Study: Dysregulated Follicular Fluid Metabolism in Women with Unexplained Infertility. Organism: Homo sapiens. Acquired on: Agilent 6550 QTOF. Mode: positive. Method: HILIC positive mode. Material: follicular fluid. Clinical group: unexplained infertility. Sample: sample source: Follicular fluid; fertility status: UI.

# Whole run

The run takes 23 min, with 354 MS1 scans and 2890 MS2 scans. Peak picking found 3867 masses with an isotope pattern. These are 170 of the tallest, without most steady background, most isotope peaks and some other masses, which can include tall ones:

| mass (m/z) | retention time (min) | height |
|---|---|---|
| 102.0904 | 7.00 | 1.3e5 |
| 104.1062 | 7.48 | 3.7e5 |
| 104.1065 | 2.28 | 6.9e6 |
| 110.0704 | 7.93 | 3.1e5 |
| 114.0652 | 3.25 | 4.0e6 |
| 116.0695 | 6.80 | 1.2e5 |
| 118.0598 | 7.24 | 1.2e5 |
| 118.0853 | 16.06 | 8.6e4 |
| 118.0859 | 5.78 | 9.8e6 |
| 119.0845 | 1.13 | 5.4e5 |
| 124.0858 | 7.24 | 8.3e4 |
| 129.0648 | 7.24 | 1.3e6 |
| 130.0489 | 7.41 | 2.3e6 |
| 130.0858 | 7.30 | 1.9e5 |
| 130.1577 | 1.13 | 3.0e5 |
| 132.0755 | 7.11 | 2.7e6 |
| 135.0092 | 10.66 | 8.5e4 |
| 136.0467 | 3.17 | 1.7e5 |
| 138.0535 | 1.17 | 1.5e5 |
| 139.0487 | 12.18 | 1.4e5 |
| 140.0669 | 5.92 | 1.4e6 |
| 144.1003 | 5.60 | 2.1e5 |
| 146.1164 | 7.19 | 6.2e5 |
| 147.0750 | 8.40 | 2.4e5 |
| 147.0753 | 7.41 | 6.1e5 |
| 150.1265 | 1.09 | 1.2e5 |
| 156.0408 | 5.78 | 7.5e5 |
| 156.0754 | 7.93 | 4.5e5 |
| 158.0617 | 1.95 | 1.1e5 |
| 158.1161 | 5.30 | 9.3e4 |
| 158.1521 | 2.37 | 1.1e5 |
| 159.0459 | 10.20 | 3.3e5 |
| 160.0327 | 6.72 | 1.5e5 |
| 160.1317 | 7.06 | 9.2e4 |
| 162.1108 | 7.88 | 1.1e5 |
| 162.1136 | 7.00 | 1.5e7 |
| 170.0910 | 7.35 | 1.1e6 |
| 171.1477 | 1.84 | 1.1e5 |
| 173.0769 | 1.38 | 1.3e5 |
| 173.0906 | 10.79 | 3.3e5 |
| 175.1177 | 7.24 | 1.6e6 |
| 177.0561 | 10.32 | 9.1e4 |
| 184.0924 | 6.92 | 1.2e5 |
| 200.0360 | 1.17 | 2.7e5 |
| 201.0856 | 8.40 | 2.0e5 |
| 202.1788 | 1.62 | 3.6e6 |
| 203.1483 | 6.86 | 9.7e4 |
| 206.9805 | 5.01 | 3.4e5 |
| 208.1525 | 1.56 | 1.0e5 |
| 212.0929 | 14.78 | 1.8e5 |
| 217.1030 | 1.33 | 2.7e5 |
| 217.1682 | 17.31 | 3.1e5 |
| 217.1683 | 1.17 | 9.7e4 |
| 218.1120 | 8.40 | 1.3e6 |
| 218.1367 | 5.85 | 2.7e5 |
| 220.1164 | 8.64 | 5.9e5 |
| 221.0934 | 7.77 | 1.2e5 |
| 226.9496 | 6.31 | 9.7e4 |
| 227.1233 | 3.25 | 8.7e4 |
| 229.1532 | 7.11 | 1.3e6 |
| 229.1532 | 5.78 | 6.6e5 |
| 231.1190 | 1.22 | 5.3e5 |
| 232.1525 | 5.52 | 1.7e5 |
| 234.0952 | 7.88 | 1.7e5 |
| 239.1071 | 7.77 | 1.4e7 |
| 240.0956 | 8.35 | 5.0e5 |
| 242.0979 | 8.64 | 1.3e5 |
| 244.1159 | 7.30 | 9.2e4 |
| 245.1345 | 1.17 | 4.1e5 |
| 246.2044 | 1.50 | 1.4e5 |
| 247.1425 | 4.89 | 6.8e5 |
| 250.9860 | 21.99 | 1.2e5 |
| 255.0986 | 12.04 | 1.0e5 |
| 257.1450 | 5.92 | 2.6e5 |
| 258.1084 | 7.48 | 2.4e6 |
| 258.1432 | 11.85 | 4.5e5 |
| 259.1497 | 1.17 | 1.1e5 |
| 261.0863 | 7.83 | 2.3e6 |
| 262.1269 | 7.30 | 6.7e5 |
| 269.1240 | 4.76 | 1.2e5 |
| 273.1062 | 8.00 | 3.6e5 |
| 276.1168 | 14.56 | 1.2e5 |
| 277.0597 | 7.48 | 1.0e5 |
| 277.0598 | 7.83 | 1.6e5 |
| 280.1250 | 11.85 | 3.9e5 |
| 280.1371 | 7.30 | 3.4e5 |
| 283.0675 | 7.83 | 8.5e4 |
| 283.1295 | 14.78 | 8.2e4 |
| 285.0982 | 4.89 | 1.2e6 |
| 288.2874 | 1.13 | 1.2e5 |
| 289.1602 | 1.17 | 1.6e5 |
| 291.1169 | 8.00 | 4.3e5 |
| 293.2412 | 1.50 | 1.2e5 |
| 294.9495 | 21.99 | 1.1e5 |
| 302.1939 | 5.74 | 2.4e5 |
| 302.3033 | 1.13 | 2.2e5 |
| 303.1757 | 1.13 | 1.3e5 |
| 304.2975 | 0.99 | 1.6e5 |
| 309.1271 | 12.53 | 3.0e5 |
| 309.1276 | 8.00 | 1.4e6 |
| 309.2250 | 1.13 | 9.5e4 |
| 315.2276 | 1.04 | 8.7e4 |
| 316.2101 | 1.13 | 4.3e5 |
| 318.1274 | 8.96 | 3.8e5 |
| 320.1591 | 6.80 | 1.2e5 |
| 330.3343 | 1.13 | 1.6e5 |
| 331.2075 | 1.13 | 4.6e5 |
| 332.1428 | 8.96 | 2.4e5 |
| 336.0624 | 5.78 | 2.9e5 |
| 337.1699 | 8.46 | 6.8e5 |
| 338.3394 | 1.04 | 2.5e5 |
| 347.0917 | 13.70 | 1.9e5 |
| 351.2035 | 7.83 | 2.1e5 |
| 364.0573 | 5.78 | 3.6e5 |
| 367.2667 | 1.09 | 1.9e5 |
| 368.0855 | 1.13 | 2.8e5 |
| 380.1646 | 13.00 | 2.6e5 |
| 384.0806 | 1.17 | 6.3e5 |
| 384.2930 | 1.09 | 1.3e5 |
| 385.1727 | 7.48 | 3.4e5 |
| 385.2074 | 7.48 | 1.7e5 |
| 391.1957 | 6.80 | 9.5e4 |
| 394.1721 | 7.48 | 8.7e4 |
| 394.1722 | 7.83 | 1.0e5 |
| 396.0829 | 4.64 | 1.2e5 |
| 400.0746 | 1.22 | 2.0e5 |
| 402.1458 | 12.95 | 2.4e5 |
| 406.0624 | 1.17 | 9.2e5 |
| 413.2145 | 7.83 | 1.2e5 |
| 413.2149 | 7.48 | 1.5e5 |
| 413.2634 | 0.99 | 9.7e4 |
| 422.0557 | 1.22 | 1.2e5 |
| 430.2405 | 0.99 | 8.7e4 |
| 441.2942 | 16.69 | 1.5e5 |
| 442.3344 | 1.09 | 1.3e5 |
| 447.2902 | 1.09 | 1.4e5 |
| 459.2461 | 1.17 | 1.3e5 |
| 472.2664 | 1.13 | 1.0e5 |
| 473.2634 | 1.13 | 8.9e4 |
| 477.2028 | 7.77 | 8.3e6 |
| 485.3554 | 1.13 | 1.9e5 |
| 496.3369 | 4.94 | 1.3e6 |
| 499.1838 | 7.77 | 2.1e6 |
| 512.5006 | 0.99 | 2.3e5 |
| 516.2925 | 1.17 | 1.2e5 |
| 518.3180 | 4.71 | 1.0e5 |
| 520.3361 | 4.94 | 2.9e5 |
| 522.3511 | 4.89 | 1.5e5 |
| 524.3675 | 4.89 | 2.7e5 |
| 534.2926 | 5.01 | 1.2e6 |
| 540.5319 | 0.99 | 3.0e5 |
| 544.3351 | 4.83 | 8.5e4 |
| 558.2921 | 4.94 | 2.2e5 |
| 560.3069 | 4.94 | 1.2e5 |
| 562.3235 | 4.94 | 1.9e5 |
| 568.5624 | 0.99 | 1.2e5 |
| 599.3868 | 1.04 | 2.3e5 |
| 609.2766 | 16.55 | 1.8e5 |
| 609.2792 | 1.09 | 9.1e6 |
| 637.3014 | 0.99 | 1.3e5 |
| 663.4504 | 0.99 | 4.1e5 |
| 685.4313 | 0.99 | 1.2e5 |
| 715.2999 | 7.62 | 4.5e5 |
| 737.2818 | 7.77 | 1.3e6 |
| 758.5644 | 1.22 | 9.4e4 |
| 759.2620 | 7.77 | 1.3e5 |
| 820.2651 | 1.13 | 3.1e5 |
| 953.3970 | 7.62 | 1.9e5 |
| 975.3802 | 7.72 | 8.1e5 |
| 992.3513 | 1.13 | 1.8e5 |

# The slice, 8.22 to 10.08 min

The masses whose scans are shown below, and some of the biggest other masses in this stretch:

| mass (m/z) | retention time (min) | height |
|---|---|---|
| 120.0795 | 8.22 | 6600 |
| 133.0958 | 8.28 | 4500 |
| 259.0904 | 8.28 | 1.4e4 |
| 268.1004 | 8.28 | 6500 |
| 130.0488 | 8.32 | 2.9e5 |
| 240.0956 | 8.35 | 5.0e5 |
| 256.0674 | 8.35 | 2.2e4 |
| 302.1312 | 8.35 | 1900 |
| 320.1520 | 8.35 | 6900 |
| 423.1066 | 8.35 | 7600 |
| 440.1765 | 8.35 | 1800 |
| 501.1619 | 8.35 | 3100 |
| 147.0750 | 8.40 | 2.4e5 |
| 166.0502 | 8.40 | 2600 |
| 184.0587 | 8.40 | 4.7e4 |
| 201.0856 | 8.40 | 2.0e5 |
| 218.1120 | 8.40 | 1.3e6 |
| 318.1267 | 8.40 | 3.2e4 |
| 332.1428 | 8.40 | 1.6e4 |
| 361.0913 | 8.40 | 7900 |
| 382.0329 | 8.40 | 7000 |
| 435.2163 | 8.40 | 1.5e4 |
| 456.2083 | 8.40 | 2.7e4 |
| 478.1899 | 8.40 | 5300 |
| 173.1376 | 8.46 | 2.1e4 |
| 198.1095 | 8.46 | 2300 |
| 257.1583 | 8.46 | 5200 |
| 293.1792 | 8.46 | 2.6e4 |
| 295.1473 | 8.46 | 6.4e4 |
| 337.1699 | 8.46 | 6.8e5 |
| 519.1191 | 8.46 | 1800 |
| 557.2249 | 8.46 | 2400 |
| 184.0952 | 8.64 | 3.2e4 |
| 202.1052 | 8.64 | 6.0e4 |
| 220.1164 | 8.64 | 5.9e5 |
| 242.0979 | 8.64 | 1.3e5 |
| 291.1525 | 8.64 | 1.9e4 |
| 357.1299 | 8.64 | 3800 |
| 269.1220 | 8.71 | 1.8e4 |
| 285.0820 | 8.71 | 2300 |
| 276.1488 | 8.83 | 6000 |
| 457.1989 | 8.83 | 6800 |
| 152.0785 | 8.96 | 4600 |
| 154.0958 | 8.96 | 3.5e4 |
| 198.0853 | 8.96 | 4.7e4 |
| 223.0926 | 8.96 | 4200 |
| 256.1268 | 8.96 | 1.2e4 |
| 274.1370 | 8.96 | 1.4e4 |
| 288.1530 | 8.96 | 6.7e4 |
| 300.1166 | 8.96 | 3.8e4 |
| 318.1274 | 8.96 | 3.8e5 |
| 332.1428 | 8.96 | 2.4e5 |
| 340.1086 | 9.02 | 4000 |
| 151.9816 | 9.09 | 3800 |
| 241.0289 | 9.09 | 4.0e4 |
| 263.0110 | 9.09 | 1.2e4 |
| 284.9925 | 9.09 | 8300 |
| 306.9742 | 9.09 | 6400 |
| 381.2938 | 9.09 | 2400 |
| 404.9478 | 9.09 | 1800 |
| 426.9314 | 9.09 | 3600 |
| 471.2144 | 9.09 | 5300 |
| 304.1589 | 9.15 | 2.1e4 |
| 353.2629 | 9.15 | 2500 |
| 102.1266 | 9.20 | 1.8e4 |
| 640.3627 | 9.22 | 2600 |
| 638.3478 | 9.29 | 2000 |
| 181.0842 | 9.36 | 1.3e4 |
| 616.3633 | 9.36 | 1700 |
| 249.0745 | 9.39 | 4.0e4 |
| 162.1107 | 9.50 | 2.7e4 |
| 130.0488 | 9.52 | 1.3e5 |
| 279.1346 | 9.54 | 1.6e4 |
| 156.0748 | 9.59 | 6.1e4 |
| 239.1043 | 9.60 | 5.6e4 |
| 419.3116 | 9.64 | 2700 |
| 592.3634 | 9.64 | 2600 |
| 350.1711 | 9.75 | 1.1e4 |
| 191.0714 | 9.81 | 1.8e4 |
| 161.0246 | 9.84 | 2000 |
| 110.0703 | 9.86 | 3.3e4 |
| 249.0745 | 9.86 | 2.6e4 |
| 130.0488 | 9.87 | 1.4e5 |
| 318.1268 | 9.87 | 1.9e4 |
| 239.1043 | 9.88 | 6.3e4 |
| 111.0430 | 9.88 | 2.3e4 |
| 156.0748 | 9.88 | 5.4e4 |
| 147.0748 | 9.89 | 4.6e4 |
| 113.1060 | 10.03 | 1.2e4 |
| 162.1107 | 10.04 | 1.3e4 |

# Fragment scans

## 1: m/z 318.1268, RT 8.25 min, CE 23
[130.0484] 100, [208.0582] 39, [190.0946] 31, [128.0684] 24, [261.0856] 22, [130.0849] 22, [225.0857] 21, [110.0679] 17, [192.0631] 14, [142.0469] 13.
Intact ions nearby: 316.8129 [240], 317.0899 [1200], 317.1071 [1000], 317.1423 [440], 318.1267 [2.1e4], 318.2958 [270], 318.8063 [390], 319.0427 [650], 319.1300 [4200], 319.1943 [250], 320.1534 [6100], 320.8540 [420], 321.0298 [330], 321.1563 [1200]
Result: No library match. Formula: undetermined. By mass alone: 130.0484 C5H8NO3+.

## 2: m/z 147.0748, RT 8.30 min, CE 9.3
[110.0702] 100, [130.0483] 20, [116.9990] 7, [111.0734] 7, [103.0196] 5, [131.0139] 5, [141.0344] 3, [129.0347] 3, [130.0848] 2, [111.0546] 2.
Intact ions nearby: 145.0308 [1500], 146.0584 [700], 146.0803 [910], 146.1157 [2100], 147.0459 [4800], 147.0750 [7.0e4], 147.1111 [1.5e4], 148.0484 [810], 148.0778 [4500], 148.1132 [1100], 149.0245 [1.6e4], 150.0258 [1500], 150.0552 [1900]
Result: Ion formula C5H11N2O3+; adduct and structure open. Possibly formed in the source. Some main peaks are unassigned, so the spectrum may be mixed.

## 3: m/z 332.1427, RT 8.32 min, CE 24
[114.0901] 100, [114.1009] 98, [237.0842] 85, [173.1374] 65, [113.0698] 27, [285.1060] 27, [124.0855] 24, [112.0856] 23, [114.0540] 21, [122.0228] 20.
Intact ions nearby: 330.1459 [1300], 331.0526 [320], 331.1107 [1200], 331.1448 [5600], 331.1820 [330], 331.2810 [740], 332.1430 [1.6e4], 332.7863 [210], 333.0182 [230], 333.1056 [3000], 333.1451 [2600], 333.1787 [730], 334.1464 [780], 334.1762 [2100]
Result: Best ion formula, uncertain: C13H22N3O7+. Another ion of the same compound would help confirm this.

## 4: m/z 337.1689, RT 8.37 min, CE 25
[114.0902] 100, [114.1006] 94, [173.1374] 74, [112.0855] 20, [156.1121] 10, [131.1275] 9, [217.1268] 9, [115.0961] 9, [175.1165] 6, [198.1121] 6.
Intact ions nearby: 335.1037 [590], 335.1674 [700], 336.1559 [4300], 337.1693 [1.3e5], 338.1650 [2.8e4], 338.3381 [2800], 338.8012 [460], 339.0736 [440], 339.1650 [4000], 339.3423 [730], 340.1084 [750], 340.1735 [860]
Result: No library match. Formula: undetermined. By mass alone: 173.1374 C7H17N4O+, 131.1275 C5H15N4+, 112.0855 C5H10N3+.

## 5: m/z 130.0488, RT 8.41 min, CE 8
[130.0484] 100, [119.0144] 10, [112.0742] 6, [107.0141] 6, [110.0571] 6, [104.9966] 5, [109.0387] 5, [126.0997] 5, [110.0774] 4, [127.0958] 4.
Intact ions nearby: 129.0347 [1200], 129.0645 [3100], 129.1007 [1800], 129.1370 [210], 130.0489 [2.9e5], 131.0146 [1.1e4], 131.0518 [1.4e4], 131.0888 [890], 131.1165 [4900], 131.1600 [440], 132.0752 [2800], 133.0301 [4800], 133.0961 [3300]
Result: Best ion formula, uncertain: C5H8NO3+. Possibly formed in the source.

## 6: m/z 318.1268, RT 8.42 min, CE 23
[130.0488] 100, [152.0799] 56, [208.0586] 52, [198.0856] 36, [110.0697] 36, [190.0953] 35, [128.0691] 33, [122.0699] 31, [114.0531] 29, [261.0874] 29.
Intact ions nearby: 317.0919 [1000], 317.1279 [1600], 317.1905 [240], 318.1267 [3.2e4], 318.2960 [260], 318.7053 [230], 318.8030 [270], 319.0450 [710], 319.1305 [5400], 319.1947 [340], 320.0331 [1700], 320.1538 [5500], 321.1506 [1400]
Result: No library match. Formula candidates: C12H20N3O7+, score 0.75. The first would be C12H19N3O7 as [M+H]+. Assuming C12H20N3O7+: fragment formulas: 152.0799 C7H10N3O+, 130.0488 C5H8NO3+.

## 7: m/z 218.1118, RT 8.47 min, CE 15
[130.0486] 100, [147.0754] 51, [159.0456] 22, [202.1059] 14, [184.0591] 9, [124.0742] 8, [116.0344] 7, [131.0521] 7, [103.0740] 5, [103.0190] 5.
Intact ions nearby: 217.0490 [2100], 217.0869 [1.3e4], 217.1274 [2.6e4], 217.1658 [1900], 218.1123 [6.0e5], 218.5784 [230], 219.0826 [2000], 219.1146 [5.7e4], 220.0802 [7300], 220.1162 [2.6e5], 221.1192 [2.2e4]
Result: Fragments: 147.0754 C5H11N2O3+, 130.0486 C5H8NO3+. [M+H]+ of C8H15N3O4; a weak lead is Alanyl-l-glutamine, CC(N)C(=O)NC(CCC(N)=O)C(=O)O or something close to it.
Ranked candidates for C8H15N3O4 [M+H]+:
0.45 Alanyl-l-glutamine, CC(N)C(=O)NC(CCC(N)=O)C(=O)O
0.55 something else

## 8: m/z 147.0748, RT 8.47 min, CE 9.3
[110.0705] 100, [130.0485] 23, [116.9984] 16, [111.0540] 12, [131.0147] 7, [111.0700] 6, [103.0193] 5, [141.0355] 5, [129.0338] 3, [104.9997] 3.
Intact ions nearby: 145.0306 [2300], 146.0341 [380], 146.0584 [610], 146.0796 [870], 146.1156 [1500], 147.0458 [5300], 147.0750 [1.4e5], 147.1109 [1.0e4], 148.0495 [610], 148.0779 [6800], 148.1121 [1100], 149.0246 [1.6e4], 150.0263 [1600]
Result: Appears at about the same time as scan 7, whose fragments include this mass, so it may be a piece formed before the scan. Without that clue: Ion formula C5H11N2O3+; adduct and structure open. Possibly formed in the source. Some main peaks are unassigned, so the spectrum may be mixed.

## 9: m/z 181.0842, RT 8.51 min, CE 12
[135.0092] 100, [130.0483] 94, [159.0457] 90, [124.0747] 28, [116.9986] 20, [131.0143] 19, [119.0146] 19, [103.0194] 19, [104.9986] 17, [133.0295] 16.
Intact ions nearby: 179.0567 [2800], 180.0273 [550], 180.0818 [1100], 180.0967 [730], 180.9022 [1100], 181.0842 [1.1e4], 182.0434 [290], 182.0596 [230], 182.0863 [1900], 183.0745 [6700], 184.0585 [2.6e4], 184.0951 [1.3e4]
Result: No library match. Formula: undetermined.

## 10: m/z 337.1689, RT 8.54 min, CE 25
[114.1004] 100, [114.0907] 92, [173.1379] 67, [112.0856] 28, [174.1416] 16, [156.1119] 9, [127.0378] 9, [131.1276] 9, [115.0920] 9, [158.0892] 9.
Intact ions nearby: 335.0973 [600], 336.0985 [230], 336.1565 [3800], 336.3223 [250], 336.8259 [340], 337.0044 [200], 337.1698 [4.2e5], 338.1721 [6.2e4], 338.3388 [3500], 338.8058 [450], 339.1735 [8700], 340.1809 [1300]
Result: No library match. Formula: undetermined. By mass alone: 173.1379 C7H17N4O+, 131.1276 C5H15N4+, 114.0907 C6H12NO+, 112.0856 C5H10N3+.

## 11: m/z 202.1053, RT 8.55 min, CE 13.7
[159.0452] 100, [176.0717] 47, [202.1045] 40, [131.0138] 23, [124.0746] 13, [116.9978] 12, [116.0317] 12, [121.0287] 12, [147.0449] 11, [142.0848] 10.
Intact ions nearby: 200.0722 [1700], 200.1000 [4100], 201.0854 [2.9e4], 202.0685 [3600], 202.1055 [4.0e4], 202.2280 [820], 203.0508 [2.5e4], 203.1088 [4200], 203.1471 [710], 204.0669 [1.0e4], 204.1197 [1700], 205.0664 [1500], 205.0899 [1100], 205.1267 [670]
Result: Best ion formula, uncertain: C9H16NO4+. Another ion of the same compound would help confirm this. Some main peaks are unassigned, so the spectrum may be mixed.

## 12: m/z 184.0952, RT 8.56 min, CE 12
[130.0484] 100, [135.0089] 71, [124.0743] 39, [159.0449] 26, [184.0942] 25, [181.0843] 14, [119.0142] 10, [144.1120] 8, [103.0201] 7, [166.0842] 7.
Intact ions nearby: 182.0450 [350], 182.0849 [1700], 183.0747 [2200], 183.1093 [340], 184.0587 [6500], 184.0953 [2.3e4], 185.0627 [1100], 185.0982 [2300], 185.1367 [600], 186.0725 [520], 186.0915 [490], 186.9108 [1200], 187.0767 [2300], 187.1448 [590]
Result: Fragments: 166.0842 C9H12NO2+, 130.0484 C5H8NO3+, 124.0743 C7H10NO+. Best ion formula, uncertain: C9H14NO3+.

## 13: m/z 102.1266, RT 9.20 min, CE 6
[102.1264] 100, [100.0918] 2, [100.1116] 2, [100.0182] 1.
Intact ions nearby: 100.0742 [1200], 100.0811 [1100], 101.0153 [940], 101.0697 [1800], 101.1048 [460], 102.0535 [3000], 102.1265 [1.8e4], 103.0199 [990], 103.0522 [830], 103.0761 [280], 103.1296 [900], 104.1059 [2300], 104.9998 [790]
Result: Best ion formula, uncertain: C6H16N+.

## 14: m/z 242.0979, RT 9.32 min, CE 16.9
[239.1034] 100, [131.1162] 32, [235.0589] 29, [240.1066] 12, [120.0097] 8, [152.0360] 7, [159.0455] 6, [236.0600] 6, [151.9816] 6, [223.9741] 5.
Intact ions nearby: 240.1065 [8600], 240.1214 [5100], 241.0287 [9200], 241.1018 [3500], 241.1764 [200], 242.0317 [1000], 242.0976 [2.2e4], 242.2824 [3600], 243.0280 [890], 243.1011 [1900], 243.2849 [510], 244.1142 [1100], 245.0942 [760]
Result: Best ion formula, uncertain: C9H17NNaO5+. Another ion of the same compound would help confirm this. Some main peaks are unassigned, so the spectrum may be mixed.

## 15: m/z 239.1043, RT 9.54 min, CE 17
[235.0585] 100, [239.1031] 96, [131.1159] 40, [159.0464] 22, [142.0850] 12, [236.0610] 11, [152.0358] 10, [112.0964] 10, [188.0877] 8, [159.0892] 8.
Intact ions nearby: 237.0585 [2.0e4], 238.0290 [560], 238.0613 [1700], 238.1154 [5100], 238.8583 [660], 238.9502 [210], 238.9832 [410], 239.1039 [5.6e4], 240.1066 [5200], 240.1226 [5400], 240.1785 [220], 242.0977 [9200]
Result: Assigned product ions: 159.0464 C7H11O2S+, 152.0358 C4H10NO3S+, 142.0850 C7H12NO2+, 131.1159 C6H15N2O+. Ion formula C8H19N2O4S+; adduct and structure open.

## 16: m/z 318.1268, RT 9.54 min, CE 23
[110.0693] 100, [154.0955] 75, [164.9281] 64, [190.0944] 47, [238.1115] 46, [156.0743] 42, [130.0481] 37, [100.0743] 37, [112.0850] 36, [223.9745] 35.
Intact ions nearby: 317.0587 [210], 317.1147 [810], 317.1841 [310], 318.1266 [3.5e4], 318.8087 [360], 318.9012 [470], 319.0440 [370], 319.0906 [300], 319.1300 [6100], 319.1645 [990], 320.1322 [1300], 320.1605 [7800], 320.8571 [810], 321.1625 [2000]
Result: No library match. Formula: undetermined. Mass differences fit C6H10O5 to 156.0743. By mass alone: 154.0955 C7H12N3O+, 130.0481 C5H8NO3+.

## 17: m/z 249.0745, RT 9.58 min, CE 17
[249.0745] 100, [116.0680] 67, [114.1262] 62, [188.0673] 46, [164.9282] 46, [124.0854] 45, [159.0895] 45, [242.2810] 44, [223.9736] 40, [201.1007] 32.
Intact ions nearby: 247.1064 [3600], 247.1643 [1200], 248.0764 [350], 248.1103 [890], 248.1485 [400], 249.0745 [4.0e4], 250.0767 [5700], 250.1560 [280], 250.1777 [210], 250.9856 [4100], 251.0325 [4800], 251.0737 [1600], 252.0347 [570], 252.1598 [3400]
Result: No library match. Formula: undetermined. By mass alone: 124.0854 C6H10N3+.

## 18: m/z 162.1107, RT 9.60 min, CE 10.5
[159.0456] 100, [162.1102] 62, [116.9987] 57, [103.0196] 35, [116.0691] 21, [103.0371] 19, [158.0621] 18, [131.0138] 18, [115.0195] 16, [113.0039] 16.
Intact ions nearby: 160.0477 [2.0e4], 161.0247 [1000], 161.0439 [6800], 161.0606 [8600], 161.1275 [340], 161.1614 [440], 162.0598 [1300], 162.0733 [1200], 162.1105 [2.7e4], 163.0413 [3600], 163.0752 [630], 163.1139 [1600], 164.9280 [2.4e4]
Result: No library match. Formula: undetermined. Mass differences fit C2H6O to 116.0691, C3H9N to 103.0371. By mass alone: 116.0691 C5H10NO2+.

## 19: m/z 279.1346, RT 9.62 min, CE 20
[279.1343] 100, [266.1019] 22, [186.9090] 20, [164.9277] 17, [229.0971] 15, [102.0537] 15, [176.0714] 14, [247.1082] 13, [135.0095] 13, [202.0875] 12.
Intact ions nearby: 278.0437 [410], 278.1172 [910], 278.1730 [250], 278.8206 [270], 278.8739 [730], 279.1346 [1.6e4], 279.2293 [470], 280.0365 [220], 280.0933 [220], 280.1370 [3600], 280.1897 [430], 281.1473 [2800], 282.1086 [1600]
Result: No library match. Formula: undetermined. Mass differences fit CH4O to 247.1082. By mass alone: 102.0537 C4H8NO2+.

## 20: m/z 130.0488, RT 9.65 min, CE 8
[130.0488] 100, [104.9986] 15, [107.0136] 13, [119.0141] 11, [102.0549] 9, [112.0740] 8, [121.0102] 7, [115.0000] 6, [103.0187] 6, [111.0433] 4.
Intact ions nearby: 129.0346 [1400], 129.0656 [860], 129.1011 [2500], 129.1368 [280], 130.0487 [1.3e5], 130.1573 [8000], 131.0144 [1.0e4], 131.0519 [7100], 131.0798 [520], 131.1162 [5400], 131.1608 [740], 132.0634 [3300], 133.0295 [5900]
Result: Best ion formula, uncertain: C5H8NO3+. This scan alone may not settle the call.

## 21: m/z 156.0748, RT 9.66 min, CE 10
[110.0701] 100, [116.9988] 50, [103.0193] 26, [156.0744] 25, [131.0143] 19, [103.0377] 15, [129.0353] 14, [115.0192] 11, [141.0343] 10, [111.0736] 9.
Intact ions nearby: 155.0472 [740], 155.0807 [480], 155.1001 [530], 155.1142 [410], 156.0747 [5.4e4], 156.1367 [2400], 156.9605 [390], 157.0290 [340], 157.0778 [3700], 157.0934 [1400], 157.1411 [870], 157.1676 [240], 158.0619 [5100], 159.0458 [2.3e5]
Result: C6H9N3O2, seen as [M+H]+; assigned to histidine, NC(Cc1c[nH]cn1)C(=O)O.

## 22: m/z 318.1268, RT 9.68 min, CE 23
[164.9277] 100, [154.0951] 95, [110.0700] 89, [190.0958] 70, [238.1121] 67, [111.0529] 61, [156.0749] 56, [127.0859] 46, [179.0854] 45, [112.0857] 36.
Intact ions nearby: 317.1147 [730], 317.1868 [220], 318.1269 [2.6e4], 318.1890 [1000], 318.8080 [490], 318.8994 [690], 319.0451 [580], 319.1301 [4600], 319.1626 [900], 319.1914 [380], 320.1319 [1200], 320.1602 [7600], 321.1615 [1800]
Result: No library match. Formula: undetermined. Mass differences fit C6H10O5 to 156.0749. By mass alone: 156.0749 C6H10N3O2+, 127.0859 C6H11N2O+, 112.0857 C5H10N3+, 110.0700 C5H8N3+. Possible markers: 110.0700 (histidine immonium).

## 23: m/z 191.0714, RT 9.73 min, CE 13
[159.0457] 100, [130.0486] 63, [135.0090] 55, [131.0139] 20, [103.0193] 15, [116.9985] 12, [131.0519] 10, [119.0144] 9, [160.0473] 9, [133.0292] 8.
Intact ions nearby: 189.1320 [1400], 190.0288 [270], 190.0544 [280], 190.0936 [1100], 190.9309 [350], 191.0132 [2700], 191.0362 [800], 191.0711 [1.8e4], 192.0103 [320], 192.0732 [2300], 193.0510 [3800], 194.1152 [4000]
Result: Likely iron adduct ion: FeC7H19O2+.

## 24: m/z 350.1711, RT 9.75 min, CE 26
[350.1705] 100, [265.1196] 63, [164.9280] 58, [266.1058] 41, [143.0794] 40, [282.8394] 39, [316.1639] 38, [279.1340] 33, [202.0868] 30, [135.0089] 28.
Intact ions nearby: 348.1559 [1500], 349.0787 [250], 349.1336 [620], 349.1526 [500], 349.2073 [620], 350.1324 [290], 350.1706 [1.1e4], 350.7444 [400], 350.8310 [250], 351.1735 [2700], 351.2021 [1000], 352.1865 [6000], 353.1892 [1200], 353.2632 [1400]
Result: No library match. Formula: undetermined. By mass alone: 143.0794 C6H11N2O2+.

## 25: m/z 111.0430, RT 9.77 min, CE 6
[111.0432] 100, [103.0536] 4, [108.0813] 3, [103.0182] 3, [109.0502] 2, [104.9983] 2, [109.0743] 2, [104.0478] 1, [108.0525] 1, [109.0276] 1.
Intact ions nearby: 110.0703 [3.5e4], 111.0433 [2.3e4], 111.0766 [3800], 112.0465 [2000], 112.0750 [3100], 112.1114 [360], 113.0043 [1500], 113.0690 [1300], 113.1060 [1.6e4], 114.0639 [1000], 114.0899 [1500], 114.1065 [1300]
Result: Best ion formula, uncertain: C6H7O2+. Possibly formed in the source.

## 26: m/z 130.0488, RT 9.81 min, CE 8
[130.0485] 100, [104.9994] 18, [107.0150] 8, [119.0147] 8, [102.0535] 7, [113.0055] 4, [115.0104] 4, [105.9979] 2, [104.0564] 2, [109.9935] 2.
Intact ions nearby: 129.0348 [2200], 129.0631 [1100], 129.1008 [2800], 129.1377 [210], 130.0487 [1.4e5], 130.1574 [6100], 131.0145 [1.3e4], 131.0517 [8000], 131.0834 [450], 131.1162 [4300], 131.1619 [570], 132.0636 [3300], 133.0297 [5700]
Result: Best ion formula, uncertain: C5H8NO3+. This scan alone may not settle the call.

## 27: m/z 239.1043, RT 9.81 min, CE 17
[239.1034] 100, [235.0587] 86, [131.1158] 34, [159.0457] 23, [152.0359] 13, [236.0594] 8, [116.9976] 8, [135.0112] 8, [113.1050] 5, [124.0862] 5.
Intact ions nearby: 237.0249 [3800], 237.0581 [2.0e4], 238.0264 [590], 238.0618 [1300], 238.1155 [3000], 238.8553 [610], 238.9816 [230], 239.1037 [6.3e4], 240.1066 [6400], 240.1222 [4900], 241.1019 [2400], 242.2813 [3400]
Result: Best ion formula, uncertain: C8H19N2O4S+. This scan alone may not settle the call.

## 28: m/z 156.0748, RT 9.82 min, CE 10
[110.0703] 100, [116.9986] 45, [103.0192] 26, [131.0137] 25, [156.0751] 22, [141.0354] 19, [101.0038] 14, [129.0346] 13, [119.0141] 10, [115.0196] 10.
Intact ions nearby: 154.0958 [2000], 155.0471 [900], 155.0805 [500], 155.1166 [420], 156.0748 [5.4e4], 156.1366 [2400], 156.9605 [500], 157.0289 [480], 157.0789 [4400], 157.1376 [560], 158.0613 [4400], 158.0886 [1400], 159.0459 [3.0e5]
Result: C6H9N3O2, seen as [M+H]+; assigned to histidine, NC(Cc1c[nH]cn1)C(=O)O. Some main peaks are unassigned, so the spectrum may be mixed.

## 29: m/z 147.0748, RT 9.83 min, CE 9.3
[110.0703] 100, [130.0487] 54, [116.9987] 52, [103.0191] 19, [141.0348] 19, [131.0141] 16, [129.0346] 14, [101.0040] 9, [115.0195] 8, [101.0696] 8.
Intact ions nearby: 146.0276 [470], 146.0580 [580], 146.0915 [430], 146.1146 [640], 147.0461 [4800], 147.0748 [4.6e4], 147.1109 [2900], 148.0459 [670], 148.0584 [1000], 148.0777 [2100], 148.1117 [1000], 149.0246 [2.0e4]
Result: Best ion formula, uncertain: C5H11N2O3+. The call may need more than this one scan. Some main peaks are unassigned, so the spectrum may be mixed.

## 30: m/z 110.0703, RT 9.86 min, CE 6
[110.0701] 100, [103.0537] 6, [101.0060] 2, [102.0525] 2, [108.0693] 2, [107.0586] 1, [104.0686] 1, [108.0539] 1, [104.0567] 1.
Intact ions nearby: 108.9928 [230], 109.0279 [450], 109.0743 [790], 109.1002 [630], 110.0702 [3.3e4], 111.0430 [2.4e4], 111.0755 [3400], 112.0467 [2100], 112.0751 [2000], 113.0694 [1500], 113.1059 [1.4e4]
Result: Ion formula C5H8N3+; adduct and structure open. Possibly formed in the source.

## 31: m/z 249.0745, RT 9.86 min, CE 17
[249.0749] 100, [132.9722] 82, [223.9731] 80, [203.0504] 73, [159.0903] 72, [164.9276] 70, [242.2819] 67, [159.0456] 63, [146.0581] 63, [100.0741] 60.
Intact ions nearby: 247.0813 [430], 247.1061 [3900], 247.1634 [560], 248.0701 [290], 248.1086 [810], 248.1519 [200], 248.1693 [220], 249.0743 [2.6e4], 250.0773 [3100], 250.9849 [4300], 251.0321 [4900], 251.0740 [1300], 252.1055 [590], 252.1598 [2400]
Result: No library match. Formula: undetermined.

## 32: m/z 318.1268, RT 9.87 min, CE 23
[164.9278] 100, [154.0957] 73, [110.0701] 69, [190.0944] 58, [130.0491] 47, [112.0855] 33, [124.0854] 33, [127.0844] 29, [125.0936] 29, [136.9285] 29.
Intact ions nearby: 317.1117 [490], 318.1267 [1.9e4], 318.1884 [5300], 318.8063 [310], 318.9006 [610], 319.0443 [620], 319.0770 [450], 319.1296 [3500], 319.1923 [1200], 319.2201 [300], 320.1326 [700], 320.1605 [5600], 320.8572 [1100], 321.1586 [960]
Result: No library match. Formula: undetermined. By mass alone: 154.0957 C7H12N3O+, 130.0491 C5H8NO3+, 124.0854 C6H10N3+, 112.0855 C5H10N3+, 110.0701 C5H8N3+. Possible markers: 110.0701 (histidine immonium).

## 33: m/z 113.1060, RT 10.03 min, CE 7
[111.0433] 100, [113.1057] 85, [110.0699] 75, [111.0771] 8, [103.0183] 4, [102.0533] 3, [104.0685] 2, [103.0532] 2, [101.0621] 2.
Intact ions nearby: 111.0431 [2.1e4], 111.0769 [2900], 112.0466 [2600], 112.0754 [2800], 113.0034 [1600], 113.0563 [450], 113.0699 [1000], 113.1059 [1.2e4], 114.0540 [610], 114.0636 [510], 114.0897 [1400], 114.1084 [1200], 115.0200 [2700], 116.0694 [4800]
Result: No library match. Formula: undetermined.

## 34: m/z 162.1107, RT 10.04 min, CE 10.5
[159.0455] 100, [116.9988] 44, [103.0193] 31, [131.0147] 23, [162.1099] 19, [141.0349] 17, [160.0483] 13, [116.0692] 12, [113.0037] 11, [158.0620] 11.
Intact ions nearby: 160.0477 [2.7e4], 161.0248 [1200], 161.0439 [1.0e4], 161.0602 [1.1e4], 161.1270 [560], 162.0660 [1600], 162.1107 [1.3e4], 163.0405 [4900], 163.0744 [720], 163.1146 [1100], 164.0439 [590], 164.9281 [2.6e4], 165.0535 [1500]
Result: Best ion formula, uncertain: C7H16NO3+. The call may need more than this one scan. Some main peaks are unassigned, so the spectrum may be mixed.

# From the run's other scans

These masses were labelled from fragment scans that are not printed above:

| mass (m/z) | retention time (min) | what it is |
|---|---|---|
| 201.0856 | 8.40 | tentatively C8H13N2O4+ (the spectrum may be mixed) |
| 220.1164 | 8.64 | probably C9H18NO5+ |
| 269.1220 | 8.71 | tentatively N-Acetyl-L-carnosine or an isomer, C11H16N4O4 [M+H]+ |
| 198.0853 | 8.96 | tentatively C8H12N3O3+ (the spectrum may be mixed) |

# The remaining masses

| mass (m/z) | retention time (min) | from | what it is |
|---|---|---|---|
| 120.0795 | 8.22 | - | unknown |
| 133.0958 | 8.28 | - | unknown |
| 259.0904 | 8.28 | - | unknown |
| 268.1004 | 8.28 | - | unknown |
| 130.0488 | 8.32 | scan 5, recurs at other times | tentatively C5H8NO3+ (perhaps background, or a peak's tail) |
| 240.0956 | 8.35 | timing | probably [M+Na]+ of the molecule that gives 218.1120 (tentatively Alanyl-l-glutamine or an isomer) |
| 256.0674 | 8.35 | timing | probably [M+K]+ of the molecule that gives 218.1120 (tentatively Alanyl-l-glutamine or an isomer) |
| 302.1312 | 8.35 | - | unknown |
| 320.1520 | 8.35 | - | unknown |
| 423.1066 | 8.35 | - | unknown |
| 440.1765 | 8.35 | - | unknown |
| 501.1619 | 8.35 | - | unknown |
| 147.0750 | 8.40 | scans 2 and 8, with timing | C5H11N2O3+, probably an in-source fragment of the molecule that gives 218.1120 (tentatively Alanyl-l-glutamine or an isomer) |
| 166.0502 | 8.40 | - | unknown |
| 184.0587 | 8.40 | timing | probably [M+H-NH3]+ of the molecule that gives 201.0856 (tentatively C8H12N2O4) |
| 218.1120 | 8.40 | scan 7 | tentatively Alanyl-l-glutamine or an isomer, C8H15N3O4 [M+H]+ |
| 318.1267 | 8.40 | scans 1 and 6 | unknown |
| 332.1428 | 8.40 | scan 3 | tentatively C13H22N3O7+ |
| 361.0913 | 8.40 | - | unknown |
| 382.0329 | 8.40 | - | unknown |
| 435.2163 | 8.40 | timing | probably [2M+H]+ of the molecule that gives 218.1120 (tentatively Alanyl-l-glutamine or an isomer) |
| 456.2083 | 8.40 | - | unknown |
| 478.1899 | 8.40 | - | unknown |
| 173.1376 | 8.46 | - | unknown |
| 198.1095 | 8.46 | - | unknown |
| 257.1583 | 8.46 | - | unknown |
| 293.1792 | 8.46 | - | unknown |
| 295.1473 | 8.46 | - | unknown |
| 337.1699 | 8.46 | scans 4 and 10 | unknown |
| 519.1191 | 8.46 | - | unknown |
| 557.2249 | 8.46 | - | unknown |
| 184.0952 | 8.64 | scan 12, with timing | probably [M+H-2H2O]+ of the molecule that gives 220.1164 (C9H17NO5) |
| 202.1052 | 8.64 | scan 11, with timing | probably [M+H-H2O]+ of the molecule that gives 220.1164 (C9H17NO5) |
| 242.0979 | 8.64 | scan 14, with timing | probably [M+Na]+ of the molecule that gives 220.1164 (C9H17NO5) |
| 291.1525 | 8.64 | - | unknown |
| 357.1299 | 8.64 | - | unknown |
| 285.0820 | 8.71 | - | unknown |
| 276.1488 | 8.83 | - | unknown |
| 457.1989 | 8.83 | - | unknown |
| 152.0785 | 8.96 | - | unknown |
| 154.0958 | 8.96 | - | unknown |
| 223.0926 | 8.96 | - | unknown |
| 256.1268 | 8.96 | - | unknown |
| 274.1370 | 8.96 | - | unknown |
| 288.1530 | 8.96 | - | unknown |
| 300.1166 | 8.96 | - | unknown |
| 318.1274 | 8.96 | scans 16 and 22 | unknown |
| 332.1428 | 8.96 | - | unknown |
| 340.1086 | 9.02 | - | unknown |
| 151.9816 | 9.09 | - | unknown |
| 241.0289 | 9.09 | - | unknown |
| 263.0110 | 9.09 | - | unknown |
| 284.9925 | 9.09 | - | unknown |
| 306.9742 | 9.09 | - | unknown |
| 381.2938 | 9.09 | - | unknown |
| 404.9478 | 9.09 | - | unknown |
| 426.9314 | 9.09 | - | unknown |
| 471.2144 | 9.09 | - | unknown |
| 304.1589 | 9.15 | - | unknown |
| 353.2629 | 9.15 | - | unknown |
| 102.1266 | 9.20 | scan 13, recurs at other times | tentatively C6H16N+ (perhaps background, or a peak's tail) |
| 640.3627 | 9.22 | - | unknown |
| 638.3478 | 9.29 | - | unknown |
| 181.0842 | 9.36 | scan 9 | unknown |
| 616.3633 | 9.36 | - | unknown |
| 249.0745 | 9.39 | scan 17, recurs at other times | unknown (perhaps background, or a peak's tail) |
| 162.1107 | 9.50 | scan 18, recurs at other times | unknown (perhaps background, or a peak's tail) |
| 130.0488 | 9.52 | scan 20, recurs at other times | tentatively C5H8NO3+ (perhaps background, or a peak's tail) |
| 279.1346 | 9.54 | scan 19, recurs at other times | unknown (perhaps background, or a peak's tail) |
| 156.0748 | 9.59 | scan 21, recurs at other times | likely histidine, C6H9N3O2 [M+H]+ (perhaps background, or a peak's tail) |
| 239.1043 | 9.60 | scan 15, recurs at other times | probably C8H19N2O4S+ (perhaps background, or a peak's tail) |
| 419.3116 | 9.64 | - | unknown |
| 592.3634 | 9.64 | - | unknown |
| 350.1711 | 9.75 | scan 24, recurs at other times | unknown (perhaps background, or a peak's tail) |
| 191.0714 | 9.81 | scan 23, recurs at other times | probably an iron adduct ion (perhaps background, or a peak's tail) |
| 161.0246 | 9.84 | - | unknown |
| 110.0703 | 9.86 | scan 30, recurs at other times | probably C5H8N3+ (perhaps background, or a peak's tail) |
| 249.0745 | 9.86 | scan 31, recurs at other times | unknown (perhaps background, or a peak's tail) |
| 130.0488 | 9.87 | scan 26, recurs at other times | tentatively C5H8NO3+ (perhaps background, or a peak's tail) |
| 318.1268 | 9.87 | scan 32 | unknown |
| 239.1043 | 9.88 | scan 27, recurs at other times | tentatively C8H19N2O4S+ (perhaps background, or a peak's tail) |
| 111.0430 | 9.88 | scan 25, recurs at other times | tentatively C6H7O2+ (perhaps background, or a peak's tail) |
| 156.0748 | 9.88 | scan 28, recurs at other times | likely histidine, C6H9N3O2 [M+H]+ (the spectrum may be mixed) (perhaps background, or a peak's tail) |
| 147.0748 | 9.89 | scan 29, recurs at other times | tentatively C5H11N2O3+ (the spectrum may be mixed) (perhaps background, or a peak's tail) |
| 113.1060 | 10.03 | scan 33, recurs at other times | unknown (perhaps background, or a peak's tail) |
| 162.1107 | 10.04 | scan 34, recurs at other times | tentatively C7H16NO3+ (the spectrum may be mixed) (perhaps background, or a peak's tail) |

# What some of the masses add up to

- At 8.40 min, 5 masses probably come from one molecule, tentatively Alanyl-l-glutamine or an isomer (C8H15N3O4): 218.1120 [M+H]+, 240.0956 [M+Na]+, 256.0674 [M+K]+, 435.2163 [2M+H]+ and 147.0750 fragment.
- At 8.40 min, 2 masses probably come from one molecule, C8H12N2O4: 201.0856 [M+H]+ and 184.0587 [M+H-NH3]+.
- At 8.64 min, 4 masses probably come from one molecule, C9H17NO5: 220.1164 [M+H]+, 242.0979 [M+Na]+, 202.1052 [M+H-H2O]+ and 184.0952 [M+H-2H2O]+.